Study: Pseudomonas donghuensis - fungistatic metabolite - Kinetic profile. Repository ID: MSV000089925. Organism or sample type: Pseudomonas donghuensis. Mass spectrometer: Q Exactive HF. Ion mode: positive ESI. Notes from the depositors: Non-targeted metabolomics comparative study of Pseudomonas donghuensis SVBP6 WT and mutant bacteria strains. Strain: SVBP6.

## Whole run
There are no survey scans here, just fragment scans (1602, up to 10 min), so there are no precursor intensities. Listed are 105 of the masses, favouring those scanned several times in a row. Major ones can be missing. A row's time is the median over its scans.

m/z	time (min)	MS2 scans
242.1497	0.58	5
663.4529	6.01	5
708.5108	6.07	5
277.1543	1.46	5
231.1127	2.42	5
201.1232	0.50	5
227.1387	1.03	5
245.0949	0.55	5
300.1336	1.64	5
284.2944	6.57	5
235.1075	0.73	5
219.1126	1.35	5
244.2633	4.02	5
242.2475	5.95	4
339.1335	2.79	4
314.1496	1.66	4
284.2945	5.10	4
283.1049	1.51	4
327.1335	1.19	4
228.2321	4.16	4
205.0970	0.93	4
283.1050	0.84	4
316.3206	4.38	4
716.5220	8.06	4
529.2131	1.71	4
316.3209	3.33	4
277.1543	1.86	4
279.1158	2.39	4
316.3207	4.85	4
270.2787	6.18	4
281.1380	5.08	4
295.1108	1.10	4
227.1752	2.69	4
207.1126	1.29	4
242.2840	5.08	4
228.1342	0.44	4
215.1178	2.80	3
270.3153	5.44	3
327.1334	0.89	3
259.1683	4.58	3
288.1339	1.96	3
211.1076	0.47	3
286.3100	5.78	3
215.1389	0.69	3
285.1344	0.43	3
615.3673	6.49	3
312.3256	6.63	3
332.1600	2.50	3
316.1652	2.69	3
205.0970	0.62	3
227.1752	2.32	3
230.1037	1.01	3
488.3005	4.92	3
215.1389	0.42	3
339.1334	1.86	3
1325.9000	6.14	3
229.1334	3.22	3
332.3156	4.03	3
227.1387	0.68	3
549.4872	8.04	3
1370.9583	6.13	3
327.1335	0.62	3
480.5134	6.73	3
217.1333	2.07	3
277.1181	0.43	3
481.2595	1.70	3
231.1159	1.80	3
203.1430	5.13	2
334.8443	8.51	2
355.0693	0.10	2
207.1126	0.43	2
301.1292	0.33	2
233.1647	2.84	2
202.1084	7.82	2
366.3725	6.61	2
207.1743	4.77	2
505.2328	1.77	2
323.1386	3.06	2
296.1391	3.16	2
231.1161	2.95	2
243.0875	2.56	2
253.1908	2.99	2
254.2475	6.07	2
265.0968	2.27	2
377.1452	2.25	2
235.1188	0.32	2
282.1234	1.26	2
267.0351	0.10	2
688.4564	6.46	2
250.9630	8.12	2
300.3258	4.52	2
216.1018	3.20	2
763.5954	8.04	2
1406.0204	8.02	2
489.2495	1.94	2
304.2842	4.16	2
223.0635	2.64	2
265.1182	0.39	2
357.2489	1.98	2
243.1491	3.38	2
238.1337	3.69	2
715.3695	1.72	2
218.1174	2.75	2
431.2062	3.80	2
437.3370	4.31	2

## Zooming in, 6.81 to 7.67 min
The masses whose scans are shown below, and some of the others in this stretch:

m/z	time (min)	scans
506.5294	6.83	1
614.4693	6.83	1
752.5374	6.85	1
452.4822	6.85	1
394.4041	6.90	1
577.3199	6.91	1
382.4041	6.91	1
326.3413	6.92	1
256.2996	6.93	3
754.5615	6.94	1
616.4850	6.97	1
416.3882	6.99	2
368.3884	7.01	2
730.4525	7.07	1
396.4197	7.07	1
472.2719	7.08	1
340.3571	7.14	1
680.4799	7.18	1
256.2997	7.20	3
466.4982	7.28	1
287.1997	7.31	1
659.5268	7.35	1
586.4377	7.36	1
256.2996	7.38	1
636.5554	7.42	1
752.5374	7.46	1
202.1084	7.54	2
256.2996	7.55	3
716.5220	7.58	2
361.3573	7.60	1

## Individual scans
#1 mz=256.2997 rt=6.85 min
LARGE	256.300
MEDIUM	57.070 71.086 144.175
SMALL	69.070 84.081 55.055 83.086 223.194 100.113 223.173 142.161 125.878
The ion is C17H38N+. Estimated probability 1.00. Class: Organonitrogen compounds.
Annotated peaks:
- 55.055 = C4H7+
- 57.070 = C4H9+
- 69.070 = C5H9+
- 71.086 = C5H11+
- 83.086 = C6H11+
- 100.113 = C6H14N+
- 144.175 = C9H22N+
- 256.300 = C17H38N+ (precursor)

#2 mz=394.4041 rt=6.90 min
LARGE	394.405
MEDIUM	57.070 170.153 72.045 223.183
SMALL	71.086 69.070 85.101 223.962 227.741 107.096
The ion is C26H52NO+. Estimated probability 0.99.
Candidates for C26H51NO [M+H]+, with the chance of each:
- 0.13 N-tricosylprop-2-enamide, C=CC(=O)NCCCCCCCCCCCCCCCCCCCCCCC
- 0.87 not listed
Annotated peaks:
- 57.070 = C4H9+
- 69.070 = C5H9+
- 71.086 = C5H11+
- 72.045 = C3H6NO+
- 85.101 = C6H13+
- 170.153 = C10H20NO+
- 394.405 = C26H52NO+ (precursor)

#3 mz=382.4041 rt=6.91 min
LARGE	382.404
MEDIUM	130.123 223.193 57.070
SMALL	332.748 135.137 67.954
Best ion formula, uncertain: C25H52NO+. Estimated probability 0.53.
Candidates for C25H52NO [M]+, with the chance of each:
- 0.13 2,4,6-trimethyl-4-octadecylmorpholin-4-ium, CCCCCCCCCCCCCCCCCC[N+]1(C)CC(C)OC(C)C1
- 0.87 not listed
Annotated peaks:
- 57.070 = C4H9+
- 130.123 = C7H16NO+
- 382.404 = C25H52NO+ (precursor)

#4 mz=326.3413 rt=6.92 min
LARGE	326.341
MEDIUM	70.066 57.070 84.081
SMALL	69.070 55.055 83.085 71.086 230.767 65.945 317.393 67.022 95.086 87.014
Best ion formula, uncertain: C21H44NO+. Estimated probability 0.90.
Annotated peaks:
- 55.055 = C4H7+
- 57.070 = C4H9+
- 69.070 = C5H9+
- 70.066 = C4H8N+
- 71.086 = C5H11+
- 83.085 = C6H11+
- 84.081 = C5H10N+
- 95.086 = C7H11+
- 326.341 = C21H44NO+ (precursor)

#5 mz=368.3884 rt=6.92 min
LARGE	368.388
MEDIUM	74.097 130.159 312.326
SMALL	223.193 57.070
Likely formula C24H49NO ([M+H]+, ion C24H50NO+). Estimated probability 0.71.
Annotated peaks:
- 57.070 = C4H9+
- 74.097 = C4H12N+
- 130.159 = C8H20N+
- 312.326 = C20H42NO+ (loss of C4H8)
- 368.388 = C24H50NO+ (precursor)

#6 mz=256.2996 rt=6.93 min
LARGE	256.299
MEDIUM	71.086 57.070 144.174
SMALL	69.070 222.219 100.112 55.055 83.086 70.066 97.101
The ion is C17H38N+. Estimated probability 1.00.
Annotated peaks:
- 55.055 = C4H7+
- 57.070 = C4H9+
- 69.070 = C5H9+
- 71.086 = C5H11+
- 83.086 = C6H11+
- 97.101 = C7H13+
- 100.112 = C6H14N+
- 144.174 = C9H22N+
- 256.299 = C17H38N+ (precursor)

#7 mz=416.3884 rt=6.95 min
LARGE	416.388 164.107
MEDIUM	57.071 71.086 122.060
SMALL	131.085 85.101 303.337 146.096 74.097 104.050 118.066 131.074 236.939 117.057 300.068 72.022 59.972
Likely formula C28H49NO ([M+H]+, ion C28H50NO+). Estimated probability 0.92.
Annotated peaks:
- 57.071 = C4H9+
- 71.086 = C5H11+
- 74.097 = C4H12N+
- 85.101 = C6H13+
- 104.050 = C7H6N+
- 118.066 = C8H8N+
- 122.060 = C7H8NO+
- 131.085 = C10H11+
- 146.096 = C10H12N+
- 164.107 = C10H14NO+
- 416.388 = C28H50NO+ (precursor)

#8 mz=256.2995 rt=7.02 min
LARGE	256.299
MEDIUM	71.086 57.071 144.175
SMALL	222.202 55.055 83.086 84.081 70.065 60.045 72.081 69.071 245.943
The ion is C17H38N+. Estimated probability 1.00.
Annotated peaks:
- 55.055 = C4H7+
- 57.071 = C4H9+
- 69.071 = C5H9+
- 71.086 = C5H11+
- 72.081 = C4H10N+
- 83.086 = C6H11+
- 144.175 = C9H22N+
- 256.299 = C17H38N+ (precursor)

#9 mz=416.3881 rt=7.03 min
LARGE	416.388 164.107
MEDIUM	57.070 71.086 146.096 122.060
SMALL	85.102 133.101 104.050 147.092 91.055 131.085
Likely formula C28H49NO ([M+H]+, ion C28H50NO+). Estimated probability 0.94.
Annotated peaks:
- 57.070 = C4H9+
- 71.086 = C5H11+
- 85.102 = C6H13+
- 122.060 = C7H8NO+
- 133.101 = C10H13+
- 146.096 = C10H12N+
- 164.107 = C10H14NO+
- 416.388 = C28H50NO+ (precursor)

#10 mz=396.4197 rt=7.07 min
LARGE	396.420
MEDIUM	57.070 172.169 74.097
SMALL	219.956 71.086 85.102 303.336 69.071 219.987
Likely formula C26H53NO ([M+H]+, ion C26H54NO+). Estimated probability 0.93.
Candidates for C26H53NO [M+H]+, with the chance of each:
- 0.08 N-hexadecyldecanamide, CCCCCCCCCCCCCCCCNC(=O)CCCCCCCCC
- 0.04 N,N-dibutyloctadecanamide, CCCCCCCCCCCCCCCCCC(=O)N(CCCC)CCCC
- 0.88 not listed
Annotated peaks:
- 57.070 = C4H9+
- 69.071 = C5H9+
- 71.086 = C5H11+
- 74.097 = C4H12N+
- 85.102 = C6H13+
- 172.169 = C10H22NO+
- 396.420 = C26H54NO+ (precursor)

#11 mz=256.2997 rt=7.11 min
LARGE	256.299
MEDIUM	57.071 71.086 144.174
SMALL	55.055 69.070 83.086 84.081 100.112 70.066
The ion is C17H38N+. Estimated probability 1.00.
Annotated peaks:
- 55.055 = C4H7+
- 57.071 = C4H9+
- 69.070 = C5H9+
- 71.086 = C5H11+
- 83.086 = C6H11+
- 100.112 = C6H14N+
- 144.174 = C9H22N+
- 256.299 = C17H38N+ (precursor)

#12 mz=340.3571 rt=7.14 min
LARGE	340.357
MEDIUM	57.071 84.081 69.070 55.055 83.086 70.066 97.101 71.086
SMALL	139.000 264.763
Likely formula C22H45NO ([M+H]+, ion C22H46NO+). Estimated probability 0.96.
Annotated peaks:
- 55.055 = C4H7+
- 57.071 = C4H9+
- 69.070 = C5H9+
- 70.066 = C4H8N+
- 71.086 = C5H11+
- 83.086 = C6H11+
- 84.081 = C5H10N+
- 97.101 = C7H13+
- 340.357 = C22H46NO+ (precursor)

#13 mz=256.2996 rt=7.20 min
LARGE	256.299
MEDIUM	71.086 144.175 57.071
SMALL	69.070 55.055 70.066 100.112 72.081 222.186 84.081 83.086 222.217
The ion is C17H38N+. Estimated probability 1.00. Class: Organonitrogen compounds.
Annotated peaks:
- 55.055 = C4H7+
- 57.071 = C4H9+
- 69.070 = C5H9+
- 71.086 = C5H11+
- 72.081 = C4H10N+
- 83.086 = C6H11+
- 100.112 = C6H14N+
- 144.175 = C9H22N+
- 256.299 = C17H38N+ (precursor)

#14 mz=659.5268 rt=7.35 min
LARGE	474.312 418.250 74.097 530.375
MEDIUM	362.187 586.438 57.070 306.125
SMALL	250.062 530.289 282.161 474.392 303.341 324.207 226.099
Tentative formulas, best first: C40H72N2O3P+, score 0.17. Fragments with one fitting formula: 74.097 C4H12N+.

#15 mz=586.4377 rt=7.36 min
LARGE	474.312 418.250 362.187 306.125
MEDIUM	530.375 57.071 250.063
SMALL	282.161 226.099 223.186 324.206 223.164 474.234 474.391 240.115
Likely formula C36H60NO3P ([M+H]+, ion C36H61NO3P+). Estimated probability 0.81.
Candidates for C36H60NO3P [M+H]+, with the chance of each:
- 0.11 CCCCN(CCCC)P(=O)(Oc1ccc(C(C)(C)C)cc1C(C)(C)C)Oc1ccc(C(C)(C)C)cc1C(C)(C)C (in silico)
- 0.03 CC(C)(C)c1cc(C(C)(C)C)c(OP(N)(=O)Oc2c(C(C)(C)C)cc(C(C)(C)C)cc2C(C)(C)C)c(C(C)(C)C)c1 (in silico)
- 0.86 not listed
Annotated peaks:
- 57.071 = C4H9+
- 250.063 = C12H13NO3P+
- 306.125 = C16H21NO3P+
- 362.187 = C20H29NO3P+
- 418.250 = C24H37NO3P+
- 474.312 = C28H45NO3P+
- 530.375 = C32H53NO3P+ (loss of C4H8)

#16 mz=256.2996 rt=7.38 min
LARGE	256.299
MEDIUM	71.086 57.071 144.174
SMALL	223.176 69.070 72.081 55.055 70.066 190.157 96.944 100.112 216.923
The ion is C17H38N+. Estimated probability 1.00.
Annotated peaks:
- 55.055 = C4H7+
- 57.071 = C4H9+
- 69.070 = C5H9+
- 71.086 = C5H11+
- 72.081 = C4H10N+
- 100.112 = C6H14N+
- 144.174 = C9H22N+
- 256.299 = C17H38N+ (precursor)

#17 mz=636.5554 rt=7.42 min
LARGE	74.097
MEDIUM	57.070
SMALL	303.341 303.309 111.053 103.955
Best ion formula, uncertain: C39H74NO5+. Estimated probability 0.57.
Annotated peaks:
- 57.070 = C4H9+
- 74.097 = C4H12N+

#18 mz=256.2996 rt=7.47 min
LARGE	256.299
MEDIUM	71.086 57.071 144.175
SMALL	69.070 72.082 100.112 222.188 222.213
The ion is C17H38N+. Estimated probability 1.00.
Annotated peaks:
- 57.071 = C4H9+
- 69.070 = C5H9+
- 71.086 = C5H11+
- 72.082 = C4H10N+
- 100.112 = C6H14N+
- 144.175 = C9H22N+
- 256.299 = C17H38N+ (precursor)

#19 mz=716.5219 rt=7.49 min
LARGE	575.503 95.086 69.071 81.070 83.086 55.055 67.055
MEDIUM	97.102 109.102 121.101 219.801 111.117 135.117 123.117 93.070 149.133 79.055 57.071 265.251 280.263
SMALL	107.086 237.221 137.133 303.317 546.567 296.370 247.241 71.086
phosphatidylethanolamine; PE 34:2; C39H74NO8P; [M+H]+.
Annotated peaks:
- 55.055 = C4H7+
- 57.071 = C4H9+
- 67.055 = C5H7+
- 69.071 = C5H9+
- 71.086 = C5H11+
- 79.055 = C6H7+
- 81.070 = C6H9+
- 83.086 = C6H11+
- 93.070 = C7H9+
- 95.086 = C7H11+
- 97.102 = C7H13+
- 107.086 = C8H11+
- 109.102 = C8H13+
- 111.117 = C8H15+
- 121.101 = C9H13+
- 123.117 = C9H15+
- 135.117 = C10H15+
- 137.133 = C10H17+
- 149.133 = C11H17+
- 237.221 = C16H29O+
- 280.263 = C18H34NO+
- 575.503 = C37H67O4+

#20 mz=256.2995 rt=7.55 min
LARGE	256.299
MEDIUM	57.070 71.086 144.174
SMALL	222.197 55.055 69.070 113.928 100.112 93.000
The ion is C17H38N+. Estimated probability 1.00.
Annotated peaks:
- 55.055 = C4H7+
- 57.070 = C4H9+
- 69.070 = C5H9+
- 71.086 = C5H11+
- 100.112 = C6H14N+
- 144.174 = C9H22N+
- 256.299 = C17H38N+ (precursor)

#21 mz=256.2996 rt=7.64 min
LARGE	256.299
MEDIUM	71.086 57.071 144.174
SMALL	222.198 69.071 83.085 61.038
The ion is C17H38N+. Estimated probability 1.00. Class: Organonitrogen compounds.
Annotated peaks:
- 57.071 = C4H9+
- 69.071 = C5H9+
- 71.086 = C5H11+
- 83.085 = C6H11+
- 144.174 = C9H22N+
- 256.299 = C17H38N+ (precursor)

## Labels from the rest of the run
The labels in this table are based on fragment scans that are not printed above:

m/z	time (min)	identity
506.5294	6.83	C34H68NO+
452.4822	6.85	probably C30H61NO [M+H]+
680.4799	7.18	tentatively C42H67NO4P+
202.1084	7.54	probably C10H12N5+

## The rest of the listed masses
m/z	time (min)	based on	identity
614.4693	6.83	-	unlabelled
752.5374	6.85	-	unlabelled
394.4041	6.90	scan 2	C26H52NO+
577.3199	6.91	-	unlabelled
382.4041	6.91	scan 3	tentatively C25H52NO+
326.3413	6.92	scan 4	tentatively C21H44NO+
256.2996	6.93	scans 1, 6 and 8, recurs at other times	C17H38N+ (perhaps background, or a peak's tail)
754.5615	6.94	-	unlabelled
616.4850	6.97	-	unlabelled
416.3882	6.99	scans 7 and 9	probably C28H49NO [M+H]+
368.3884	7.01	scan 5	probably C24H49NO [M+H]+
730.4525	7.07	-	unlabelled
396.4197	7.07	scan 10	probably C26H53NO [M+H]+
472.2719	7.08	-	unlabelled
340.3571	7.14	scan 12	probably C22H45NO [M+H]+
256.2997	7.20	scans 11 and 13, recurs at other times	C17H38N+ (perhaps background, or a peak's tail)
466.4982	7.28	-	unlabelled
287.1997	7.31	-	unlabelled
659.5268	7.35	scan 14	unlabelled
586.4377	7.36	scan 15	probably C36H60NO3P [M+H]+
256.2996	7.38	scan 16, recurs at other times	C17H38N+ (perhaps background, or a peak's tail)
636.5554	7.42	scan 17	tentatively C39H74NO5+
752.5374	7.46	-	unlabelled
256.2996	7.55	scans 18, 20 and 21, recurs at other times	C17H38N+ (perhaps background, or a peak's tail)
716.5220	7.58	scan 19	PE 34:2, C39H74NO8P [M+H]+
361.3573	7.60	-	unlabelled